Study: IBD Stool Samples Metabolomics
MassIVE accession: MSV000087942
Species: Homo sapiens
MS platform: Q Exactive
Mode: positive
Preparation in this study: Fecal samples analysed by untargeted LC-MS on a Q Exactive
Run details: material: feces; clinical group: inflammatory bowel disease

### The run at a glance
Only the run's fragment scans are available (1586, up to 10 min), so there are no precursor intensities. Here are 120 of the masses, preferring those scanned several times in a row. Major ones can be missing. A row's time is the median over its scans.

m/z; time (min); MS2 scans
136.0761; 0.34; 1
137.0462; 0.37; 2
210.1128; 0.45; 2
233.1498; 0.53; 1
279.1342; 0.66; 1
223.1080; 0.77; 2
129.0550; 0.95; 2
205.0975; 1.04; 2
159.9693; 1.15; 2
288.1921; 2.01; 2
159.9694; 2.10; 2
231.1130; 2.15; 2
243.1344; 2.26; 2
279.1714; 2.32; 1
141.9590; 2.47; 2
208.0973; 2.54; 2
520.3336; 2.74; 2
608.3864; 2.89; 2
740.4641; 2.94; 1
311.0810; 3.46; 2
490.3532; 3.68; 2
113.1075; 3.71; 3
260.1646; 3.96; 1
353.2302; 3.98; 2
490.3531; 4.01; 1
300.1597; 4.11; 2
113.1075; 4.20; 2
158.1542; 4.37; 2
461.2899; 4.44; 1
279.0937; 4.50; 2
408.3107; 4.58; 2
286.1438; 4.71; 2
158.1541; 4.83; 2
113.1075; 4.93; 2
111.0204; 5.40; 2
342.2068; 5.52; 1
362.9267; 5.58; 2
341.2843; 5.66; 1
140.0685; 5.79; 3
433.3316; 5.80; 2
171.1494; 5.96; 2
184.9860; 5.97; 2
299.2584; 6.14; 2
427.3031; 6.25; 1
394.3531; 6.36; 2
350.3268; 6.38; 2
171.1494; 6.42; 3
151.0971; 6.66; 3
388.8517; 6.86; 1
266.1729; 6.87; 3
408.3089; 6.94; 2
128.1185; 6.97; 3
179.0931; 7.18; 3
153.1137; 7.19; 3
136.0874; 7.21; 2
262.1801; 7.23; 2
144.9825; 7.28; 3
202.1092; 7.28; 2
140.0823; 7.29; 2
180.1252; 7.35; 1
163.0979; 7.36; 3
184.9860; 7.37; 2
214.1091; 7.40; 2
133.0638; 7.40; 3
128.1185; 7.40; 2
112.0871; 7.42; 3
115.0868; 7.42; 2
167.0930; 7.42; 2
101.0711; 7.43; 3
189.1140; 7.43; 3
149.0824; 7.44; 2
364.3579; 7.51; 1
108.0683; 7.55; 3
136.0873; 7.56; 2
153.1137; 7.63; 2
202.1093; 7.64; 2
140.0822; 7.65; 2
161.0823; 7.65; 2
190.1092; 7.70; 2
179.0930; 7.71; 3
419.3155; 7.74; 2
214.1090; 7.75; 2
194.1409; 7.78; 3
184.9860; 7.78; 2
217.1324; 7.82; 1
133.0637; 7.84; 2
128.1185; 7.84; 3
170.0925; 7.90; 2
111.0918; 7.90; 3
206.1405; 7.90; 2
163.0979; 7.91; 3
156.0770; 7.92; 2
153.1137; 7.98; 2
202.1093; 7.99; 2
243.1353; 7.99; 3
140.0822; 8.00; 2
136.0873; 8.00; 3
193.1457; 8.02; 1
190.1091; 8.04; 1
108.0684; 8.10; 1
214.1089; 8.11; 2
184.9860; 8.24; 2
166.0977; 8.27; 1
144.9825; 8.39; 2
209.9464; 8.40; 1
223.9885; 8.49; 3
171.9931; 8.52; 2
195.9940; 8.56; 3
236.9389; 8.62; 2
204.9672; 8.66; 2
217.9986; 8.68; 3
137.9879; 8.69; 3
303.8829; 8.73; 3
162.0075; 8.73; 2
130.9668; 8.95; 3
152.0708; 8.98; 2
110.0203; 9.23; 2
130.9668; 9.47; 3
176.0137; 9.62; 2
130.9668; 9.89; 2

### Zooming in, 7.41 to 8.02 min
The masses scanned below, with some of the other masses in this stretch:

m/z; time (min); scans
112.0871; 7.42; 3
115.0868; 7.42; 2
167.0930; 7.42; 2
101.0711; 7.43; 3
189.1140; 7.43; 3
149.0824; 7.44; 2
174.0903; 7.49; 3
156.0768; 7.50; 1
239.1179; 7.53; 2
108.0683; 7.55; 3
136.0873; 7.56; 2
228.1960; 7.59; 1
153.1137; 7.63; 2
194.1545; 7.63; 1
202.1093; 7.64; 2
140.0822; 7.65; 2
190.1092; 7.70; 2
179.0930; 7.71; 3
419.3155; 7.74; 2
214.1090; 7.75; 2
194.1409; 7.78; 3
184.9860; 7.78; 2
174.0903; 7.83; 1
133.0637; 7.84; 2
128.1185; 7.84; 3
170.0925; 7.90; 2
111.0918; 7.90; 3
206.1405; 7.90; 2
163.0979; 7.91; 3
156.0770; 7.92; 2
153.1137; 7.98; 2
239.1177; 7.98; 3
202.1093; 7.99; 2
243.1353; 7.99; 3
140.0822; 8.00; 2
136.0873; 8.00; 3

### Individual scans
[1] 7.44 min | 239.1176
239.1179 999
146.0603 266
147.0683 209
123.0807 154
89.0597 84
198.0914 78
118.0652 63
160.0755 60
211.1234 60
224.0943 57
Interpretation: Tentative composition C15H15N2O+. A better scan would help confirm this. (p = 0.81).
Peak formulas, by exact mass:
118.0652: C8H8N+
123.0807: C8H11O+
146.0603: C9H8NO+
147.0683: C9H9NO+•
160.0755: C10H10NO+
198.0914: C13H12NO+
211.1234: C14H15N2+
224.0943: C14H12N2O+•
239.1179: C15H15N2O+ (precursor)

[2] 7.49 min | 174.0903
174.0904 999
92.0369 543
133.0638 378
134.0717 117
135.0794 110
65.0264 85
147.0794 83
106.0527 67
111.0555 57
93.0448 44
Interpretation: Mass differences fit HCN to 147.0794. Small ions: 134.0717 C7H8N3+.

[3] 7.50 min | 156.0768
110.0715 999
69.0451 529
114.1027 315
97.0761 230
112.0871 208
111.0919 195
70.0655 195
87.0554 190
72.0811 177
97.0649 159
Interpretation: [M+H]+ of C6H9N3O2; best candidate, uncertain: histidine, NC(Cc1c[nH]cn1)C(=O)O. (p = 0.62).
Possible structures for C6H9N3O2 [M+H]+ (probability):
histidine, NC(Cc1c[nH]cn1)C(=O)O 0.62
not listed 0.38
Peak formulas, by exact mass:
69.0451: C3H5N2+
70.0655: C4H8N+
72.0811: C4H10N+
87.0554: C3H7N2O+
97.0761: C5H9N2+
110.0715: C5H8N3+
112.0871: C5H10N3+

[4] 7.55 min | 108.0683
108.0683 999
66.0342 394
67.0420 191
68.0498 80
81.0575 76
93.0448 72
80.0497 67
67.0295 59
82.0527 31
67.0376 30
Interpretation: Mass differences fit HCN to 81.0575. Small ions: 93.0448 C5H5N2+, 80.0497 C5H6N+, 68.0498 C4H6N+, 67.0295 C3H3N2+, 66.0342 C4H4N+.

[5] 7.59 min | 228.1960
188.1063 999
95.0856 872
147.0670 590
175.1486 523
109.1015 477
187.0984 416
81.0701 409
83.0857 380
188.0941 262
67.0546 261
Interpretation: C13H26NO2+; most likely C13H25NO2 as [M+H]+. No structure assigned. (p = 0.83).
Possible structures for C13H25NO2 [M+H]+ (probability):
13-aminotridec-8-enoic acid, NCCCCC=CCCCCCCC(=O)O 0.48
not listed 0.52
Peak formulas, by exact mass:
67.0546: C5H7+
81.0701: C6H9+
83.0857: C6H11+
95.0856: C7H11+
109.1015: C8H13+
175.1486: C13H19+

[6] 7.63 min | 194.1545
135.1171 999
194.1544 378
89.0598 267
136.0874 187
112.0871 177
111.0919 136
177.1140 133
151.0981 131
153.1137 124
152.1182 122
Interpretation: Tentative composition C12H20NO+. The call may need more than this one scan.

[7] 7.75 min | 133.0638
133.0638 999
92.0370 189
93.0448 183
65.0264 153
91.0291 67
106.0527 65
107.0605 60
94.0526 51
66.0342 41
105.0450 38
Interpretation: Mass differences fit HCN to 106.0527. Small ions: 105.0450 C6H5N2+, 93.0448 C5H5N2+, 91.0291 C5H3N2+, 66.0342 C4H4N+.

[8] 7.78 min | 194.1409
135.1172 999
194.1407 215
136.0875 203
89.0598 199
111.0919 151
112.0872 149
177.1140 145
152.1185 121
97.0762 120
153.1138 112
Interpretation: Tentative composition C9H16N5+. This ion alone may not settle the call.

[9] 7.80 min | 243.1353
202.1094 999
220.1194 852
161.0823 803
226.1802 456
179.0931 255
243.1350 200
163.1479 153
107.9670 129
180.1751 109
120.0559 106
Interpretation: Composition C12H15N6+; not identified further. This ion alone may not settle the call.

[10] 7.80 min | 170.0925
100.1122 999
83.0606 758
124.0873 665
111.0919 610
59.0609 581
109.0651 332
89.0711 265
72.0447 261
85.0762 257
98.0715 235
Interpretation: C7H12N3O2+; most likely C7H11N3O2 as [M+H]+. No structure assigned. (p = 0.79).
Possible structures (probability):
1-Methyl-L-histidine, Cn1cnc(CC(N)C(=O)O)c1 as [M+H]+ 0.06
3-methylhistidine, C[n+]1c[nH]cc1CC(N)C(=O)O as [M+H]+ 0.06
2-(1H-imidazol-5-ylmethylamino)propanoic acid, CC(NCc1cnc[nH]1)C(=O)O as [M+H]+ 0.04
not listed 0.84
Peak formulas, by exact mass:
59.0609: C2H7N2+
72.0447: C3H6NO+
83.0606: C4H7N2+
85.0762: C4H9N2+
89.0711: C3H9N2O+
98.0715: C4H8N3+
111.0919: C6H11N2+
124.0873: C6H10N3+

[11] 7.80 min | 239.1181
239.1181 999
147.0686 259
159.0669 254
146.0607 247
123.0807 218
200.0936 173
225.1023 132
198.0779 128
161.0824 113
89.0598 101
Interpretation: Tentative composition C15H15N2O+. A better scan would help confirm this.

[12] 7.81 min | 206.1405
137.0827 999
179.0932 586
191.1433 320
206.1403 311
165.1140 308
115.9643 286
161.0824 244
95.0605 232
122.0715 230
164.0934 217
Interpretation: Tentative composition C10H16N5+. (p = 0.68).
Peak formulas, by exact mass:
95.0605: C5H7N2+
122.0715: C6H8N3+
137.0827: C6H9N4+
161.0824: C8H9N4+
164.0934: C7H10N5+
165.1140: C8H13N4+
206.1403: C10H16N5+ (precursor)

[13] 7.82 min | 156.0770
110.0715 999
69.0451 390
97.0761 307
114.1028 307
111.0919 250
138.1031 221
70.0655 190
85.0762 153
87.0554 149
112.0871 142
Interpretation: [M+H]+ of C6H9N3O2; best candidate, uncertain: histidine, NC(Cc1c[nH]cn1)C(=O)O. (p = 0.62).
Possible structures for C6H9N3O2 [M+H]+ (probability):
histidine, NC(Cc1c[nH]cn1)C(=O)O 0.62
not listed 0.38
Peak formulas, by exact mass:
69.0451: C3H5N2+
70.0655: C4H8N+
85.0762: C4H9N2+
87.0554: C3H7N2O+
97.0761: C5H9N2+
110.0715: C5H8N3+
112.0871: C5H10N3+

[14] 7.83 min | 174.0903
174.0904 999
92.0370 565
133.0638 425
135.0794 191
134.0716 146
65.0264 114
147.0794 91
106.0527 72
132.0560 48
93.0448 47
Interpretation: Mass differences fit HCN to 147.0794. Small ions: 134.0716 C7H8N3+, 132.0560 C7H6N3+.

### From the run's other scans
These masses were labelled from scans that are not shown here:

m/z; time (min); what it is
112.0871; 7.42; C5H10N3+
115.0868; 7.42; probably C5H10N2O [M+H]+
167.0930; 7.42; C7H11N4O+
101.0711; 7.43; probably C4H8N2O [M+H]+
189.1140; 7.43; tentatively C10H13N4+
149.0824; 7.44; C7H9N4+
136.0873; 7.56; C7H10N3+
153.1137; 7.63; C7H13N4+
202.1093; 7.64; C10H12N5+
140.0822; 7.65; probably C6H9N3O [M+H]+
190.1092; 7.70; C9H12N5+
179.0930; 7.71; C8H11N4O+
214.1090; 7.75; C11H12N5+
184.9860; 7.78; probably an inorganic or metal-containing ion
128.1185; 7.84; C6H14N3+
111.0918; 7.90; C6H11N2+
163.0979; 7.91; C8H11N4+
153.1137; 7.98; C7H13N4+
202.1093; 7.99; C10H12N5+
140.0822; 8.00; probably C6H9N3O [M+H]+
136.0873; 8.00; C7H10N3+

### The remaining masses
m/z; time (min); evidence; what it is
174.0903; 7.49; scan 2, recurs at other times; no label (perhaps background, or a peak's tail)
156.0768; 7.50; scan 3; tentatively histidine, C6H9N3O2 [M+H]+
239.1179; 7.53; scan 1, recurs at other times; tentatively C15H15N2O+ (perhaps background, or a peak's tail)
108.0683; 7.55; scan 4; no label
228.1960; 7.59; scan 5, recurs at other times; probably C13H25NO2 [M+H]+ (perhaps background, or a peak's tail)
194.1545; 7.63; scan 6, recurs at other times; tentatively C12H20NO+ (perhaps background, or a peak's tail)
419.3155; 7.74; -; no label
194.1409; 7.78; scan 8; tentatively C9H16N5+
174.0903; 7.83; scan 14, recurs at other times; no label (perhaps background, or a peak's tail)
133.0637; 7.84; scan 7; no label
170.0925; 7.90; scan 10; probably C7H11N3O2 [M+H]+
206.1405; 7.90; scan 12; tentatively C10H16N5+
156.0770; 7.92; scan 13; tentatively histidine, C6H9N3O2 [M+H]+
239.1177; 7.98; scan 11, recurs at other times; tentatively C15H15N2O+ (perhaps background, or a peak's tail)
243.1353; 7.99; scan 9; probably C12H15N6+